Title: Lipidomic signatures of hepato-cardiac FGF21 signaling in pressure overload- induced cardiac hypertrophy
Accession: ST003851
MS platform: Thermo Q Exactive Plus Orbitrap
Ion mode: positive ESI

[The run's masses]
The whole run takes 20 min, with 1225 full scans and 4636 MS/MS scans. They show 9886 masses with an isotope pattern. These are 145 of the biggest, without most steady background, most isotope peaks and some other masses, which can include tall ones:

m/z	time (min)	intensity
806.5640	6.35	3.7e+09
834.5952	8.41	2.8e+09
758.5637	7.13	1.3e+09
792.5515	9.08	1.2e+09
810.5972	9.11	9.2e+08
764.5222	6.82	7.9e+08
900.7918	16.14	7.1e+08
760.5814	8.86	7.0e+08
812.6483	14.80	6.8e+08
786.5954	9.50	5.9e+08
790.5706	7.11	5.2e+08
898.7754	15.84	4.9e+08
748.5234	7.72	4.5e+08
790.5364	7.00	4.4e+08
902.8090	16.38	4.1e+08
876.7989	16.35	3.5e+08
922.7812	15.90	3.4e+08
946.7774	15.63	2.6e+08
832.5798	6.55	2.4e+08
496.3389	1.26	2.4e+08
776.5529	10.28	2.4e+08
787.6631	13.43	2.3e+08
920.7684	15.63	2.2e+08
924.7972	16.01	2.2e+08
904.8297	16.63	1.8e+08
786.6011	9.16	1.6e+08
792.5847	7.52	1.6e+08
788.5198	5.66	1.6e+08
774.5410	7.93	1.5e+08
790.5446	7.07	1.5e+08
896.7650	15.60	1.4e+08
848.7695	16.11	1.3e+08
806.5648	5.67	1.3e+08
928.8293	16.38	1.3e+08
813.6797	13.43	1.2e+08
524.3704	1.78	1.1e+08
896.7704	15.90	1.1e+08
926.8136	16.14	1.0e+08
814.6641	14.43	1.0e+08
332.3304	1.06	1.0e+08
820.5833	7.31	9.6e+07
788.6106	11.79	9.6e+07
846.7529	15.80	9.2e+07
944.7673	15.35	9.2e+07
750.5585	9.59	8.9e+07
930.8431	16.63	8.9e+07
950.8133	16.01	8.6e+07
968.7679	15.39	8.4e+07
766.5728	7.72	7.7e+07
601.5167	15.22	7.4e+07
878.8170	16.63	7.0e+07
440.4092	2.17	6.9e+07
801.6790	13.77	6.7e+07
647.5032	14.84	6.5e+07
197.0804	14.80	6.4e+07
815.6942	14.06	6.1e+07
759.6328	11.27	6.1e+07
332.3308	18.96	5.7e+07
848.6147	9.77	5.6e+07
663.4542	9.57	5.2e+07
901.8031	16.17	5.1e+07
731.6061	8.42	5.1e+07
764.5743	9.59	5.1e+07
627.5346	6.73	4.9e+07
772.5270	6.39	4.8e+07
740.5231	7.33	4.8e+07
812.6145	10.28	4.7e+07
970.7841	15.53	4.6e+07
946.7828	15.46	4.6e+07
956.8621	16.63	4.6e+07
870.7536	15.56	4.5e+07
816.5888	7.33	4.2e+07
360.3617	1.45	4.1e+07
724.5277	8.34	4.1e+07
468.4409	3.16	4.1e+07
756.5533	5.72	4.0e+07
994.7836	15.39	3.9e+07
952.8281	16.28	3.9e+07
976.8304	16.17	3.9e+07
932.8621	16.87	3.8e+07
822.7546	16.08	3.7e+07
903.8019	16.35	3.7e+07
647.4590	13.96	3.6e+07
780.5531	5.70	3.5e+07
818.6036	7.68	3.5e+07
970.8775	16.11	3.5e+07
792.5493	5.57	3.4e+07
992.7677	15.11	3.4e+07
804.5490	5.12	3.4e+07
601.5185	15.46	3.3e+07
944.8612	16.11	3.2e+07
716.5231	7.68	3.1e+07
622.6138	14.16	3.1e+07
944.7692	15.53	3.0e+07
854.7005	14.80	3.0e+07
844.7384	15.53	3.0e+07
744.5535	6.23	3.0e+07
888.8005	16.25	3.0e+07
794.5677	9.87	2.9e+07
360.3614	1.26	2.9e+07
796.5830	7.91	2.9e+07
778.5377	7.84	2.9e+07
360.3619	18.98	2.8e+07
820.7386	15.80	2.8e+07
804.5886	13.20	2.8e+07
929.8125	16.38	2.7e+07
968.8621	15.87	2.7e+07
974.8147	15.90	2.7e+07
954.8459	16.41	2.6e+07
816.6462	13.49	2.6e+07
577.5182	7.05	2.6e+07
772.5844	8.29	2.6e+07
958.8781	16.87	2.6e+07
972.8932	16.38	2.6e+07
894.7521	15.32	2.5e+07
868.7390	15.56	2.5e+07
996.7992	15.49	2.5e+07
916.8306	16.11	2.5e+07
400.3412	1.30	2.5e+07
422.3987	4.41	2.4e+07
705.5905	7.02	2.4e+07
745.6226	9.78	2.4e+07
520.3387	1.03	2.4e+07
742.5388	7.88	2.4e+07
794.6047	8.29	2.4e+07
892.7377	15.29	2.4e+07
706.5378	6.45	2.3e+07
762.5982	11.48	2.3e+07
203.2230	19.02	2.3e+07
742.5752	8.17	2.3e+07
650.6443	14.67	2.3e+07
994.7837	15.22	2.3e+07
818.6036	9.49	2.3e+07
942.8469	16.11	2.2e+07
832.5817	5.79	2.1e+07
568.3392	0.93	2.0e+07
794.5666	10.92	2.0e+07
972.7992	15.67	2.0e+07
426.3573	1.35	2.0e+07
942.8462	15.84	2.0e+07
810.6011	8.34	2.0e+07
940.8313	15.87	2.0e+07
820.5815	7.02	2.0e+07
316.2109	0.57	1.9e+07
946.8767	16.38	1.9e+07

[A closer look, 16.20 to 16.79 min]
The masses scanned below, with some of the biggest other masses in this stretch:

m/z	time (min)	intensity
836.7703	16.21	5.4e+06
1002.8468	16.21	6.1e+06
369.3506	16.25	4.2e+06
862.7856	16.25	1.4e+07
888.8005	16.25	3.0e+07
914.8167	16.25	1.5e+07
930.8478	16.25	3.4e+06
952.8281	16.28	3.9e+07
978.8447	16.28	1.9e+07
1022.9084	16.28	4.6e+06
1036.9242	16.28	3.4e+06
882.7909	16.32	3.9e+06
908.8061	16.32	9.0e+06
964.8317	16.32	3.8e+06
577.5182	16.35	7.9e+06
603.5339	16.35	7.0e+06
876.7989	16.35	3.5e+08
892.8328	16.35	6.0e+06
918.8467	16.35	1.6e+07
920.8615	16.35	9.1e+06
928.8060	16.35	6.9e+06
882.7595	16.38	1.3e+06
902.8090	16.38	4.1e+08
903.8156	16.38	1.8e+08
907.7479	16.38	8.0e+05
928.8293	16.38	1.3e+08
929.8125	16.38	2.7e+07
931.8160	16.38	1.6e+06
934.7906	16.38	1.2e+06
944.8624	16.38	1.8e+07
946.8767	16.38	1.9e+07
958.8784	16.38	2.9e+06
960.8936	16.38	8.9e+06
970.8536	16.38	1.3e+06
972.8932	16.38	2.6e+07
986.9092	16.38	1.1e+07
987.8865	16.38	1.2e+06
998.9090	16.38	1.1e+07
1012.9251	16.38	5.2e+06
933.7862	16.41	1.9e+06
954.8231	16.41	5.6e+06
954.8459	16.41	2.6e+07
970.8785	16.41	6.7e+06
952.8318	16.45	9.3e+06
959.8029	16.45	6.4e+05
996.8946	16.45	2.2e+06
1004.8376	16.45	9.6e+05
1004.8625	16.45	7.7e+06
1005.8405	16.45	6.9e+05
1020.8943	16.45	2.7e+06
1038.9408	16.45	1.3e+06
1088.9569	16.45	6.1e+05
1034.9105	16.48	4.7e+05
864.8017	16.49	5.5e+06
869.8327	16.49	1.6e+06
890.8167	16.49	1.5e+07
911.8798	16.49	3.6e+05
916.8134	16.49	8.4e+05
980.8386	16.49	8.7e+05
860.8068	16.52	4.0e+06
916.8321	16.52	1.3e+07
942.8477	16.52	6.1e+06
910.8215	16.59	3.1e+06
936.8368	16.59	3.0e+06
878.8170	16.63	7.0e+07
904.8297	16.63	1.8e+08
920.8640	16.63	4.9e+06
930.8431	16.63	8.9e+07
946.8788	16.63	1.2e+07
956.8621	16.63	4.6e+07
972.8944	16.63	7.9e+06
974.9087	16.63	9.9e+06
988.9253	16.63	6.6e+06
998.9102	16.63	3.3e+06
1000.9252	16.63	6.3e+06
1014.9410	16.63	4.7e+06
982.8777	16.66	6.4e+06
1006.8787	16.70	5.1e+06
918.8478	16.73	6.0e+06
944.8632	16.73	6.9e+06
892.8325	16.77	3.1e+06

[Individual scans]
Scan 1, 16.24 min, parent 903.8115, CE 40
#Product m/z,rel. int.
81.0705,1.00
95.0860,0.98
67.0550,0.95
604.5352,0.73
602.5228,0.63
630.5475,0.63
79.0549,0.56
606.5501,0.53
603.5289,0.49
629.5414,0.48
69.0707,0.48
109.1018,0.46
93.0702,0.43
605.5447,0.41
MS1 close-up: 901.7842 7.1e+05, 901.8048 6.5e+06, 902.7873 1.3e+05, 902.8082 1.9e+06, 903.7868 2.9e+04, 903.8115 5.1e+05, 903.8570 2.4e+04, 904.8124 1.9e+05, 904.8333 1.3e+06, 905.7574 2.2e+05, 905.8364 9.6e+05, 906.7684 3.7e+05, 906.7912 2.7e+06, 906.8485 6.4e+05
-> Composition C56H107N2O6+; not identified further. Another ion of the same compound would help confirm this.
Assigned peaks:
630.5475 C40H72NO4+
629.5414 C40H71NO4+•
606.5501 C38H72NO4+
605.5447 C34H73N2O6+
604.5352 C38H70NO4+
603.5289 C34H71N2O6+
109.1018 C8H13+
95.0860 C7H11+
93.0702 C7H9+
81.0705 C6H9+
79.0549 C6H7+
69.0707 C5H9+
67.0550 C5H7+

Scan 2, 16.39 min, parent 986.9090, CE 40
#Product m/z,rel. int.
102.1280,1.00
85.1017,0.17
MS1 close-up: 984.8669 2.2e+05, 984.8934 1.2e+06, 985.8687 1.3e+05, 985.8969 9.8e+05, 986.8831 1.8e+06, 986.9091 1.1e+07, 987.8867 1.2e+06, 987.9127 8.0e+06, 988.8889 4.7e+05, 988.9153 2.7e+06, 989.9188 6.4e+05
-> Tentative composition C63H120NO6+. Class: Glycerolipids.
Assigned peaks:
85.1017 C6H13+

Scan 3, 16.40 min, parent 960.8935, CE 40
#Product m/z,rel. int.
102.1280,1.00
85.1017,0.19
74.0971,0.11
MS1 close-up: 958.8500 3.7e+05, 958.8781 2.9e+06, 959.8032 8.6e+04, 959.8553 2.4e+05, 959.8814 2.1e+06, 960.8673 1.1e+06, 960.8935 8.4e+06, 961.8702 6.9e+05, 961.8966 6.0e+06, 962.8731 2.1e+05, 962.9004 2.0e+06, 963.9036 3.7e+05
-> Tentative composition C61H118NO6+.
Assigned peaks:
85.1017 C6H13+

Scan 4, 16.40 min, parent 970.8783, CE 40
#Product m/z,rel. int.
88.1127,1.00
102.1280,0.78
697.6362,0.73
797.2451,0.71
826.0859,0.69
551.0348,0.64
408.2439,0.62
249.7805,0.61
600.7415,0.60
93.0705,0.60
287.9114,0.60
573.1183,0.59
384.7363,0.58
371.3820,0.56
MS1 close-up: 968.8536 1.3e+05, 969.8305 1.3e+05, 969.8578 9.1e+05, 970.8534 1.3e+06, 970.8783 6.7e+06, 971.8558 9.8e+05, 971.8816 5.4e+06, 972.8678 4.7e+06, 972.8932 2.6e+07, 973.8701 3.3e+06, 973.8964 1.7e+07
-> Tentative composition C62H116NO6+. Some main peaks are unassigned, so the spectrum may be mixed.

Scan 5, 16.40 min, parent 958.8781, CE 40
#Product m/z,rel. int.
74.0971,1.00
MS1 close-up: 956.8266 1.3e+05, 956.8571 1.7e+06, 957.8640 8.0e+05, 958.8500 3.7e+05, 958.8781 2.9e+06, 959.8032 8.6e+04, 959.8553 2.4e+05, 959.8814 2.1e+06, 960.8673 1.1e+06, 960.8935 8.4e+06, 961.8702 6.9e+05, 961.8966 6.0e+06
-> Tentative composition C61H116NO6+.

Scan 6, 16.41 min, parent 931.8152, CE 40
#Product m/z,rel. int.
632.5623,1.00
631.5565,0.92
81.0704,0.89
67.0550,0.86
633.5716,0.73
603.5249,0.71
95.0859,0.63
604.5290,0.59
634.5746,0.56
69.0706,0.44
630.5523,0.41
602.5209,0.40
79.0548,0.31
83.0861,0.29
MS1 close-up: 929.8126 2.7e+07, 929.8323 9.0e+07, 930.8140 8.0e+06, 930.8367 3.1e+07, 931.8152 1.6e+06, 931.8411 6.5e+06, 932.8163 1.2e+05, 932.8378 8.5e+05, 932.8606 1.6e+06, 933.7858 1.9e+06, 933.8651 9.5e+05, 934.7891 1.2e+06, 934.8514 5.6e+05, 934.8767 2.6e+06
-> Fragments with one fitting formula: 95.0859 C7H11+, 83.0861 C6H11+, 81.0704 C6H9+, 79.0548 C6H7+, 69.0706 C5H9+, 67.0550 C5H7+. No formula scored well. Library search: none. The spectrum may be mixed.

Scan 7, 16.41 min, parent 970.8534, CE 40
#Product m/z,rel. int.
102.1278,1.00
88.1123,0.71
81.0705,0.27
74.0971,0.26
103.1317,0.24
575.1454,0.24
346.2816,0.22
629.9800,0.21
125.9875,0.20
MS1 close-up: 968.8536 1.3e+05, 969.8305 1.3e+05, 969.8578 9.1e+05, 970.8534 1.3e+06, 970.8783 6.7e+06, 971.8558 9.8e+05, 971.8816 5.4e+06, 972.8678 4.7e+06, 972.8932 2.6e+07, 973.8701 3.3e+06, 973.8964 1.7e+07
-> Fragments with one fitting formula: 102.1278 C6H16N+, 88.1123 C5H14N+, 81.0705 C6H9+, 74.0971 C4H12N+. No formula scored well. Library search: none. The spectrum may be mixed.

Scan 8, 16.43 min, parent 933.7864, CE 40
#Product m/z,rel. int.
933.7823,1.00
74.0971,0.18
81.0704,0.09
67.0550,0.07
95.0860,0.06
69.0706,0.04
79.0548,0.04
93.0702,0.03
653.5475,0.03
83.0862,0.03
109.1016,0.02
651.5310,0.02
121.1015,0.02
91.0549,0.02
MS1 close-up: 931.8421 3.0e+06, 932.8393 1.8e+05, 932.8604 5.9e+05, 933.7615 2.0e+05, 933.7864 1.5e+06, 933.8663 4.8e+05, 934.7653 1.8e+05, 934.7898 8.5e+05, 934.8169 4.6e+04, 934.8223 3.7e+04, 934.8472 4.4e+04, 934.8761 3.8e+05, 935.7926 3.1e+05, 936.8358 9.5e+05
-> Fragments with one fitting formula: 121.1015 C9H13+, 109.1016 C8H13+, 95.0860 C7H11+, 93.0702 C7H9+, 91.0549 C7H7+, 83.0862 C6H11+, 81.0704 C6H9+, 79.0548 C6H7+, 74.0971 C4H12N+, 69.0706 C5H9+, 67.0550 C5H7+. No formula scored well. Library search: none.

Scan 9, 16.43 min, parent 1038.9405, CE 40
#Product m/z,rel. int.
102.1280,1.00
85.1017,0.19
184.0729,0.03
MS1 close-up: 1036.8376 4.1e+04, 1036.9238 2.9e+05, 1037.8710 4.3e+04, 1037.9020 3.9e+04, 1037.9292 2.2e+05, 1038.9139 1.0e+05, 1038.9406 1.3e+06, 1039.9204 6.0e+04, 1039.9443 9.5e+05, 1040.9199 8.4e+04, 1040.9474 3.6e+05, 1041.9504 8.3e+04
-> Fragments with one fitting formula: 102.1280 C6H16N+, 85.1017 C6H13+. No formula scored well. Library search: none.

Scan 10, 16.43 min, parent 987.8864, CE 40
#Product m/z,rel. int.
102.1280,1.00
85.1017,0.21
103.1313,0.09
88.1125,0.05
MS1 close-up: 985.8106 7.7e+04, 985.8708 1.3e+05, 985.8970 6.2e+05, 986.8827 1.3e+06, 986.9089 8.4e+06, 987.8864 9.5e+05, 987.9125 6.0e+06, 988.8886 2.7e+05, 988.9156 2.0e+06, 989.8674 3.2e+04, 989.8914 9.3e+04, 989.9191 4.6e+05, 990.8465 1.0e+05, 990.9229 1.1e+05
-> Fragments with one fitting formula: 102.1280 C6H16N+, 85.1017 C6H13+. No formula scored well. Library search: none. The spectrum may be mixed.

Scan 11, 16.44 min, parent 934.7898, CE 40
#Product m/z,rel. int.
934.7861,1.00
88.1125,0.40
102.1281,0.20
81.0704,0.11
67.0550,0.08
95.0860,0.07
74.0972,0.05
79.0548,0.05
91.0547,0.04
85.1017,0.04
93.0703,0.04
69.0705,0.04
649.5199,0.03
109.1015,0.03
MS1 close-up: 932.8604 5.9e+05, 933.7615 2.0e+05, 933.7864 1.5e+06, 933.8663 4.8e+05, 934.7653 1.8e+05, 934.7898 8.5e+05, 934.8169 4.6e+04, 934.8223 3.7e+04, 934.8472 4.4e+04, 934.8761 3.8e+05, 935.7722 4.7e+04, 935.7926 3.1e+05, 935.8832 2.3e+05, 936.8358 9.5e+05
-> Tentative composition C60H104NO6+. This scan alone may not settle the call.
Assigned peaks:
934.7861 C60H104NO6+ precursor
649.5199 C43H69O4+
109.1015 C8H13+
95.0860 C7H11+
93.0703 C7H9+
91.0547 C7H7+
85.1017 C6H13+
81.0704 C6H9+
79.0548 C6H7+
69.0705 C5H9+
67.0550 C5H7+

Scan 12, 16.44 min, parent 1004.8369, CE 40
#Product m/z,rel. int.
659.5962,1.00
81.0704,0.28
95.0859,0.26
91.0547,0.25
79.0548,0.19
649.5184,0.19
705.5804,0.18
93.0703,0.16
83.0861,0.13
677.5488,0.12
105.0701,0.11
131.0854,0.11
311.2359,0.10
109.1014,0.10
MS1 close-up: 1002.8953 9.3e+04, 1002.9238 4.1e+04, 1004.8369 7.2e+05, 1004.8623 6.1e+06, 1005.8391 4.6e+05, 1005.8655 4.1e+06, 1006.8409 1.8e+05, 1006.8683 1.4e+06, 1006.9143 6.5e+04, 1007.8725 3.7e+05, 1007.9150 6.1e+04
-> Fragments with one fitting formula: 131.0854 C10H11+, 109.1014 C8H13+, 105.0701 C8H9+, 95.0859 C7H11+, 93.0703 C7H9+, 91.0547 C7H7+, 83.0861 C6H11+, 81.0704 C6H9+, 79.0548 C6H7+. Possible markers: 91.0547 (benzyl or tropylium). No formula scored well. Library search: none. The spectrum may be mixed.

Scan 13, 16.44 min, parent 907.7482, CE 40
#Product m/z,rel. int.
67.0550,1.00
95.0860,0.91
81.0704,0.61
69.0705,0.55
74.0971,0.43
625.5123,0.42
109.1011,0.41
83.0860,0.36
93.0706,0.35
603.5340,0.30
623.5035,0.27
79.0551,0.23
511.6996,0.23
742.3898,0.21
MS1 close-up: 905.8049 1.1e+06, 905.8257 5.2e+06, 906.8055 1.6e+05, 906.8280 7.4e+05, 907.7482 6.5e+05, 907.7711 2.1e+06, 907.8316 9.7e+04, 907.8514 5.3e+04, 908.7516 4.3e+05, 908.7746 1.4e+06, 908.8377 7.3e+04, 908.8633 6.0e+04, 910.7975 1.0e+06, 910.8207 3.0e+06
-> Tentative composition C57H104KO5+. The spectrum may be mixed.
Assigned peaks:
623.5035 C36H72KO5+
603.5340 C39H71O4+
109.1011 C8H13+
95.0860 C7H11+
93.0706 C7H9+
83.0860 C6H11+
81.0704 C6H9+
79.0551 C6H7+
69.0705 C5H9+
67.0550 C5H7+

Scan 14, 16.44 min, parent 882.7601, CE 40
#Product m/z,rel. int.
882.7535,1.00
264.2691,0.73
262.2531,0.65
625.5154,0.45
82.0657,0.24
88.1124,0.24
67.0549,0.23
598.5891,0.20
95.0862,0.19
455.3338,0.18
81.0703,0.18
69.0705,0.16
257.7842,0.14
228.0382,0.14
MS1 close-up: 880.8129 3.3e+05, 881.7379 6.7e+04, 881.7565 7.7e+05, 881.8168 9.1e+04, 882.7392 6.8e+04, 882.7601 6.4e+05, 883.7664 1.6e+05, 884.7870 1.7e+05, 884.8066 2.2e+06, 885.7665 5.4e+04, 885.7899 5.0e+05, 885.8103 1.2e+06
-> Tentative composition C55H102NaO6+. The selected precursor is its M+1 isotope peak.

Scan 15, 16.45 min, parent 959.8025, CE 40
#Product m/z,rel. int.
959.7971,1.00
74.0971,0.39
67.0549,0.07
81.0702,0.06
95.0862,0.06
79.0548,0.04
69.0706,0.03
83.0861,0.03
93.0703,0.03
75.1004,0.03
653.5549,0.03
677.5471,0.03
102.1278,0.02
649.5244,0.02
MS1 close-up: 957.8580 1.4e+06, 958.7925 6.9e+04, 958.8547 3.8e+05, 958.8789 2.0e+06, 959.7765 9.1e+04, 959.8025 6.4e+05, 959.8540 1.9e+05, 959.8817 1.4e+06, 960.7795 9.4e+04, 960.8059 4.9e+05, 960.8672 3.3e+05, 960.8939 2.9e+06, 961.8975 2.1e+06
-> Fragments with one fitting formula: 102.1278 C6H16N+, 95.0862 C7H11+, 93.0703 C7H9+, 83.0861 C6H11+, 81.0702 C6H9+, 79.0548 C6H7+, 74.0971 C4H12N+, 69.0706 C5H9+, 67.0549 C5H7+. No formula scored well. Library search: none. The spectrum may be mixed.

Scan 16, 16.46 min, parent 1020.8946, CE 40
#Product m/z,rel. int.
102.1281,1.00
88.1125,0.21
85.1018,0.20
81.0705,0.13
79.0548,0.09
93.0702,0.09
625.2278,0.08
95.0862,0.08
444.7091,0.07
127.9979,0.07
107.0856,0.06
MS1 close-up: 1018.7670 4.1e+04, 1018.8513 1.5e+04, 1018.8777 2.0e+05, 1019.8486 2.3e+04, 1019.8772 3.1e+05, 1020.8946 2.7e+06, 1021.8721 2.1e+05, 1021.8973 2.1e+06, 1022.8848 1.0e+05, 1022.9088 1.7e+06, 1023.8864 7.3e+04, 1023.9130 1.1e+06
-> Tentative composition C64H119NNaO6+. Another ion of the same compound would help confirm this.
Assigned peaks:
127.9979 C4H2NO4+
107.0856 C8H11+
102.1281 C6H16N+
95.0862 C7H11+
93.0702 C7H9+
88.1125 C5H14N+
85.1018 C6H13+
81.0705 C6H9+
79.0548 C6H7+

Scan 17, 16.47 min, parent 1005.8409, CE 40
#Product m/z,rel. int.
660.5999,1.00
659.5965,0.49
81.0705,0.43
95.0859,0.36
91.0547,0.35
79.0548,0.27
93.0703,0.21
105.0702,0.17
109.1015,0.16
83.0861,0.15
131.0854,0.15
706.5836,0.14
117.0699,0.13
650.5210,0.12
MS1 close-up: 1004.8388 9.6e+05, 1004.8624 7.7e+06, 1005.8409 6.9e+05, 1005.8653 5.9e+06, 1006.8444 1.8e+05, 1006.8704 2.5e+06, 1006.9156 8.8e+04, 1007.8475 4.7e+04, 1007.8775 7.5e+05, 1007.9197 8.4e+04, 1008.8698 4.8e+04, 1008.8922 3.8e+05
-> Fragments with one fitting formula: 131.0854 C10H11+, 117.0699 C9H9+, 109.1015 C8H13+, 105.0702 C8H9+, 95.0859 C7H11+, 93.0703 C7H9+, 91.0547 C7H7+, 83.0861 C6H11+, 81.0705 C6H9+, 79.0548 C6H7+. Possible markers: 91.0547 (benzyl or tropylium). No formula scored well. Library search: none. The spectrum may be mixed.

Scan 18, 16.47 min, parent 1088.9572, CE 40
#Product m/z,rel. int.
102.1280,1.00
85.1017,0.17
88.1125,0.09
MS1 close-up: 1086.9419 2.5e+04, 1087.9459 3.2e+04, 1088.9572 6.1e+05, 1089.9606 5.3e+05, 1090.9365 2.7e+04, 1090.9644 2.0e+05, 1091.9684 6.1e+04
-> Fragments with one fitting formula: 102.1280 C6H16N+, 88.1125 C5H14N+, 85.1017 C6H13+. No formula scored well. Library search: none.

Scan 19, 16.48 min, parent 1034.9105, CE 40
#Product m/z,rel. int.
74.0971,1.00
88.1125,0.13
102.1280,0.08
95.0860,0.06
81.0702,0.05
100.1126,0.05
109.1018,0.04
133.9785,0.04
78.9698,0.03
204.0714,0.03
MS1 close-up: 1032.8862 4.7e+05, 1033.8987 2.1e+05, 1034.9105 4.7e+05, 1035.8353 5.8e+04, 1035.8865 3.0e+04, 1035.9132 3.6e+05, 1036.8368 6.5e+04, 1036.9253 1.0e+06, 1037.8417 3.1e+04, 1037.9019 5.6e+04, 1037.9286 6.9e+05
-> Tentative composition C67H120NO6+.
Assigned peaks:
109.1018 C8H13+
95.0860 C7H11+
81.0702 C6H9+

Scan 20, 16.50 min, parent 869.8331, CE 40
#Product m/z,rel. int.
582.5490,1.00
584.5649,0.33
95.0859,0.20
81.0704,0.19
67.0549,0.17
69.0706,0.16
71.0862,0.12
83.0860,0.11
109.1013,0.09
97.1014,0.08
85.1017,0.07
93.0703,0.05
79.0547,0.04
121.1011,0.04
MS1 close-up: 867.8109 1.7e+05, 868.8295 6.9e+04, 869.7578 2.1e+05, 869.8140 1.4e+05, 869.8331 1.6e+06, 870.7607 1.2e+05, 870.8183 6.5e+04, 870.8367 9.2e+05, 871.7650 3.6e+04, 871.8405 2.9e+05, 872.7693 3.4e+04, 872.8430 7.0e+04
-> Fragments with one fitting formula: 109.1013 C8H13+, 97.1014 C7H13+, 95.0859 C7H11+, 93.0703 C7H9+, 85.1017 C6H13+, 83.0860 C6H11+, 81.0704 C6H9+, 71.0862 C5H11+, 69.0706 C5H9+, 67.0549 C5H7+. No formula scored well. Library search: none.

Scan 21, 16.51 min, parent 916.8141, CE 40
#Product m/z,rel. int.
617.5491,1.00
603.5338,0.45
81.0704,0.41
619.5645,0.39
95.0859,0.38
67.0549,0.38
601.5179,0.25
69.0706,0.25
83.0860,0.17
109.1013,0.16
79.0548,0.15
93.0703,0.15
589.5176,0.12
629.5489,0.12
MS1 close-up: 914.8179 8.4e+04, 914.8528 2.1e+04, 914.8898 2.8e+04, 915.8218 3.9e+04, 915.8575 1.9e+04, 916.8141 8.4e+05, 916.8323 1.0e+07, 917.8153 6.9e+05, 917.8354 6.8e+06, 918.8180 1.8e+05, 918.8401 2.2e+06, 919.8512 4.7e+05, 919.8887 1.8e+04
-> Fragments with one fitting formula: 109.1013 C8H13+, 95.0859 C7H11+, 93.0703 C7H9+, 83.0860 C6H11+, 81.0704 C6H9+, 79.0548 C6H7+, 69.0706 C5H9+, 67.0549 C5H7+. No formula scored well. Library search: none. The spectrum may be mixed.

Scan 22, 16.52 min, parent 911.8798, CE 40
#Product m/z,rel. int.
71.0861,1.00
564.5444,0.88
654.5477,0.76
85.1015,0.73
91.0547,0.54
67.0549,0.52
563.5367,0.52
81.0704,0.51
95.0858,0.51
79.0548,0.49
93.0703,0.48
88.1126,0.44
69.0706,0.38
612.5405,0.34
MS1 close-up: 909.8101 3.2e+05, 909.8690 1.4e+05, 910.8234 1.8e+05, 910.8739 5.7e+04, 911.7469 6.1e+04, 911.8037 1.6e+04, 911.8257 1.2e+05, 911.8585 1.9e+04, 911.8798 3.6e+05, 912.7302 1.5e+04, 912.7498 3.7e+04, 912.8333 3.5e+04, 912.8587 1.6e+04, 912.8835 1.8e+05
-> Tentative composition C56H115N2O6+. Another ion of the same compound would help confirm this.
Assigned peaks:
95.0858 C7H11+
93.0703 C7H9+
91.0547 C7H7+
88.1126 C5H14N+
85.1015 C6H13+
81.0704 C6H9+
79.0548 C6H7+
71.0861 C5H11+
69.0706 C5H9+
67.0549 C5H7+

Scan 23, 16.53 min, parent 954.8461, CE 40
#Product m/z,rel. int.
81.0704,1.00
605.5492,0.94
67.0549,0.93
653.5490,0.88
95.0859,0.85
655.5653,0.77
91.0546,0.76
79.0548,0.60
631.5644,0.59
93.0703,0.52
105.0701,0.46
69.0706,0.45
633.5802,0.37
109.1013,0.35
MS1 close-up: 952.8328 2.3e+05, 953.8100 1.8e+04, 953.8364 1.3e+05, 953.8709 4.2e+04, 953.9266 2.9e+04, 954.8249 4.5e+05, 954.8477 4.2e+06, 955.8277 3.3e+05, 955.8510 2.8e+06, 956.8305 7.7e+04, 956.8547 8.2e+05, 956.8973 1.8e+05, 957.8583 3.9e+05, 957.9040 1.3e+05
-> [M+NH4]+ of TG 58:5, C61H108O6 (rule-based lipid annotation). Only the total of carbons and double bonds is known.
Assigned peaks:
655.5653 C43H75O4+
653.5490 C43H73O4+
633.5802 C41H77O4+
631.5644 C41H75O4+
605.5492 C39H73O4+
109.1013 C8H13+
105.0701 C8H9+
95.0859 C7H11+
93.0703 C7H9+
91.0546 C7H7+
81.0704 C6H9+
79.0548 C6H7+
69.0706 C5H9+
67.0549 C5H7+

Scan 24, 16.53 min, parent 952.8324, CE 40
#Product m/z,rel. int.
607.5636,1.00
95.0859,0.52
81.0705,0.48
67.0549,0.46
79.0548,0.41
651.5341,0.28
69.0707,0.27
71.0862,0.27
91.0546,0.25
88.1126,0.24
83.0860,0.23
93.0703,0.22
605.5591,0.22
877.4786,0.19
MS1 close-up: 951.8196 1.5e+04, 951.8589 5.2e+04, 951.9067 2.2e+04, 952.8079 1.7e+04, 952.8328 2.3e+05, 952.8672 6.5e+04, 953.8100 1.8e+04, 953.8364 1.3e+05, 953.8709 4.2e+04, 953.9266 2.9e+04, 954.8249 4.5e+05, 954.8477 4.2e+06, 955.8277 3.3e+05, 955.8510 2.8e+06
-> Tentative composition C61H110NO6+.
Assigned peaks:
651.5341 C43H71O4+
95.0859 C7H11+
93.0703 C7H9+
91.0546 C7H7+
83.0860 C6H11+
81.0705 C6H9+
79.0548 C6H7+
71.0862 C5H11+
69.0707 C5H9+
67.0549 C5H7+

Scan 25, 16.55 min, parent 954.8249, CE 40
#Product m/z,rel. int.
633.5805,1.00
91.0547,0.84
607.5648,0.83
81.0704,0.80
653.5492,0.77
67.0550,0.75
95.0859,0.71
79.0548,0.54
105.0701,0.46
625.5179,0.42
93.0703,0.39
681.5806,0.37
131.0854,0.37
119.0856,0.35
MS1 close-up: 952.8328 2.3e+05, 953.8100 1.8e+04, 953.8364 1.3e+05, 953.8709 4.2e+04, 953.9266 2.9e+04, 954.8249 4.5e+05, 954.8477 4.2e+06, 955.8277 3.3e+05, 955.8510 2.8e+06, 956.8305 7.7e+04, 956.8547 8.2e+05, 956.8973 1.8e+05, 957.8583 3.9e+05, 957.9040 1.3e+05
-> Fragments with one fitting formula: 131.0854 C10H11+, 119.0856 C9H11+, 105.0701 C8H9+, 95.0859 C7H11+, 93.0703 C7H9+, 91.0547 C7H7+, 81.0704 C6H9+, 79.0548 C6H7+, 67.0550 C5H7+. Possible markers: 91.0547 (benzyl or tropylium). No formula scored well. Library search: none. The spectrum may be mixed.

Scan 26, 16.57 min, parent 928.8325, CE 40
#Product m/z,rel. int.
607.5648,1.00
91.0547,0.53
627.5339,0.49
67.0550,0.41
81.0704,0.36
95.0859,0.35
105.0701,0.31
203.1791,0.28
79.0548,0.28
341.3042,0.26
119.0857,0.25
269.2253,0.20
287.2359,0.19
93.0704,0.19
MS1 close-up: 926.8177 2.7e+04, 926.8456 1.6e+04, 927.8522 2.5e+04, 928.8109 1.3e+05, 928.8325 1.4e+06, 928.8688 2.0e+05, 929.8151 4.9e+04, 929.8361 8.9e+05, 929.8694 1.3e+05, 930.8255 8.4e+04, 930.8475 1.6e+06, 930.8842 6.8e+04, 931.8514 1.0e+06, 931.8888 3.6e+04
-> triacylglycerol; TG 56:4; C59H106O6; [M+NH4]+. Only the total of carbons and double bonds is known.
Assigned peaks:
627.5339 C41H71O4+
607.5648 C39H75O4+
341.3042 C21H41O3+
203.1791 C15H23+
119.0857 C9H11+
105.0701 C8H9+
95.0859 C7H11+
93.0704 C7H9+
91.0547 C7H7+
81.0704 C6H9+
79.0548 C6H7+
67.0550 C5H7+

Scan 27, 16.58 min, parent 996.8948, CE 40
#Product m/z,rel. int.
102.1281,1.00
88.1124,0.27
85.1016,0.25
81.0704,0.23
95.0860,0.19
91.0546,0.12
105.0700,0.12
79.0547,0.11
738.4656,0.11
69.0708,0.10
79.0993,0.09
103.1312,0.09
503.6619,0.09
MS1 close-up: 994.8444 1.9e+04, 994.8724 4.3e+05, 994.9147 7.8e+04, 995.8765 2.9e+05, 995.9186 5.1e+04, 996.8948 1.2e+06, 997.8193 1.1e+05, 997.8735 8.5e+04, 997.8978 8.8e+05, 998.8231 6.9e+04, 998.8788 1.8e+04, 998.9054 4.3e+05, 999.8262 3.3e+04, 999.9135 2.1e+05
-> Tentative composition C64H118NO6+. This scan alone may not settle the call.
Assigned peaks:
105.0700 C8H9+
95.0860 C7H11+
91.0546 C7H7+
85.1016 C6H13+
81.0704 C6H9+
79.0547 C6H7+
69.0708 C5H9+

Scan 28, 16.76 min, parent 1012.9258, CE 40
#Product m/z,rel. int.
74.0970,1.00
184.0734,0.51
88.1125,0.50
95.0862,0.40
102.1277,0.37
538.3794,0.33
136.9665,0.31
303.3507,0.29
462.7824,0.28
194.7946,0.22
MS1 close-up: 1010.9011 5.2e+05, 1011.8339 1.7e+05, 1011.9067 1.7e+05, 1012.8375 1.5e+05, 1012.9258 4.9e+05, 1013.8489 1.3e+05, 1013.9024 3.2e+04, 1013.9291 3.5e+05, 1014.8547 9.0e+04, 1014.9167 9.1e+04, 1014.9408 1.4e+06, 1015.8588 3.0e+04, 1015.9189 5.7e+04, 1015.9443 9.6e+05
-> Fragments with one fitting formula: 102.1277 C6H16N+, 95.0862 C7H11+, 88.1125 C5H14N+, 74.0970 C4H12N+. No formula scored well. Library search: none.

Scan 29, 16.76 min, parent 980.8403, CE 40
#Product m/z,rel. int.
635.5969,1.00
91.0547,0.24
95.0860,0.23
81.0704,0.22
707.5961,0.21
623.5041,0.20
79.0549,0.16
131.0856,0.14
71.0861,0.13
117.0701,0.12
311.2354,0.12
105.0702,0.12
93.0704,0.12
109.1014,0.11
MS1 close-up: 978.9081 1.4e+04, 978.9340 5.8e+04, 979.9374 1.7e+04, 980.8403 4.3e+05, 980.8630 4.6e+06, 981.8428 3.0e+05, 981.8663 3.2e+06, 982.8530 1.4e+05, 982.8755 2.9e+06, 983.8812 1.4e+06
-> Fragments with one fitting formula: 131.0856 C10H11+, 117.0701 C9H9+, 109.1014 C8H13+, 105.0702 C8H9+, 95.0860 C7H11+, 93.0704 C7H9+, 91.0547 C7H7+, 81.0704 C6H9+, 79.0549 C6H7+, 71.0861 C5H11+. Possible markers: 91.0547 (benzyl or tropylium). No formula scored well. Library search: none. The spectrum may be mixed.

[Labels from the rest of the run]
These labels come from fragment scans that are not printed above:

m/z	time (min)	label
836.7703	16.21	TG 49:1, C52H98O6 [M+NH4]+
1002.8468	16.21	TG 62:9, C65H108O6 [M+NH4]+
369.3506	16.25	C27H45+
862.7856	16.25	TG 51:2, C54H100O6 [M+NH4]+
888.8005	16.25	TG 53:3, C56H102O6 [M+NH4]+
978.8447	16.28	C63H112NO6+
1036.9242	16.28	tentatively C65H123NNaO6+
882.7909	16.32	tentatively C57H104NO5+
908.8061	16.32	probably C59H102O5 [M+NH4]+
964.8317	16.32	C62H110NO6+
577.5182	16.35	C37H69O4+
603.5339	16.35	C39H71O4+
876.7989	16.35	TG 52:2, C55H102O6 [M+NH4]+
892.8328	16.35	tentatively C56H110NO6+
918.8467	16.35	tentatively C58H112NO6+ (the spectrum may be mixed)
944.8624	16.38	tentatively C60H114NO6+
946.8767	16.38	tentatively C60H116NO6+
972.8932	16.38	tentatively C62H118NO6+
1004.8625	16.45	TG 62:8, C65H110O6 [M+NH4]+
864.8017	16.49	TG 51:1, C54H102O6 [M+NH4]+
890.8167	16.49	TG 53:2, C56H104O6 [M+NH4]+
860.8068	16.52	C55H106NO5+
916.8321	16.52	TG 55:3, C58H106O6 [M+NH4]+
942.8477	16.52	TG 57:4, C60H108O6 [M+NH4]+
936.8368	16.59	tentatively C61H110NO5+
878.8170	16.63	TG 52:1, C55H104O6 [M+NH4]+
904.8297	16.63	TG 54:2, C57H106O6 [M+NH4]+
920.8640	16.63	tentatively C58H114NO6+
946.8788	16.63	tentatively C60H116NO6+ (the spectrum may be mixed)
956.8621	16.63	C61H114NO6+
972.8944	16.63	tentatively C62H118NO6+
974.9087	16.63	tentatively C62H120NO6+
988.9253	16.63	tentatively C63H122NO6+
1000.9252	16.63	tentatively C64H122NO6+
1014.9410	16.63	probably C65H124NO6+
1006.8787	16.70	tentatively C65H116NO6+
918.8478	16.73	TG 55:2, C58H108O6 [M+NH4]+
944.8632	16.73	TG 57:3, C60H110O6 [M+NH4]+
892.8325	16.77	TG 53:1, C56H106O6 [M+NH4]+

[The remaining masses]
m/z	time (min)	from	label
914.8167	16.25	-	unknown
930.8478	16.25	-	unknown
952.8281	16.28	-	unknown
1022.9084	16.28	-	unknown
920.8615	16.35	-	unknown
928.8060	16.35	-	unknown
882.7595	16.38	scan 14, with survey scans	probably an isotope peak of 881.7560
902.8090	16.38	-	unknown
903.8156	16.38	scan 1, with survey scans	probably an isotope peak of 902.8090, and not the ion that its scan alone suggests
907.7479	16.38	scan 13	tentatively C57H104KO5+ (the spectrum may be mixed)
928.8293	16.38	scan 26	TG 56:4, C59H106O6 [M+NH4]+
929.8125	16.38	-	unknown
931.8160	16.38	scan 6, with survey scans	probably an isotope peak of 929.8125
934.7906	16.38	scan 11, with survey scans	probably an isotope peak of 933.7862, and not the ion that its scan alone suggests
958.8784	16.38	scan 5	tentatively C61H116NO6+
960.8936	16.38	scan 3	tentatively C61H118NO6+
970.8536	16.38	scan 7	unknown
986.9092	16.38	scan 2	tentatively C63H120NO6+
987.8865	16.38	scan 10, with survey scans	probably an isotope peak of 986.8829
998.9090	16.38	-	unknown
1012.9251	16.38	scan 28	unknown
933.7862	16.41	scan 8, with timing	probably [M+Na]+ of the molecule that gives 928.8293 (TG 56:4)
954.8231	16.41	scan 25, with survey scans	probably an isotope peak of 952.8318
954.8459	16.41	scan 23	TG 58:5, C61H108O6 [M+NH4]+
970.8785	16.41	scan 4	tentatively C62H116NO6+ (the spectrum may be mixed)
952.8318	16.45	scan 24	tentatively C61H110NO6+
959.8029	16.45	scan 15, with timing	probably [M+Na]+ of the molecule that gives 954.8459 (TG 58:5)
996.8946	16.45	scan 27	tentatively C64H118NO6+
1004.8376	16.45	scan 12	unknown
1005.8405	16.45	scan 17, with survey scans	probably an isotope peak of 1004.8376
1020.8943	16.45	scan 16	tentatively C64H119NNaO6+
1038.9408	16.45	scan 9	unknown
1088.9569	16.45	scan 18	unknown
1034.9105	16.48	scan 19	tentatively C67H120NO6+
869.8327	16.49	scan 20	unknown
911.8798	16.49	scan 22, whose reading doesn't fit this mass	unknown
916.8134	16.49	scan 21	unknown
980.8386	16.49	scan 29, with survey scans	probably an isotope peak of 978.8469
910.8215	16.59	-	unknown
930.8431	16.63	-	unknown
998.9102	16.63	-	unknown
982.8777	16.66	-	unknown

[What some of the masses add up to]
- At 16.38 min, 2 masses probably come from one molecule, TG 56:4 (C59H106O6): 928.8293 [M+NH4]+ and 933.7862 [M+Na]+.
- At 16.41 min, 2 masses probably come from one molecule, TG 58:5 (C61H108O6): 954.8459 [M+NH4]+ and 959.8029 [M+Na]+.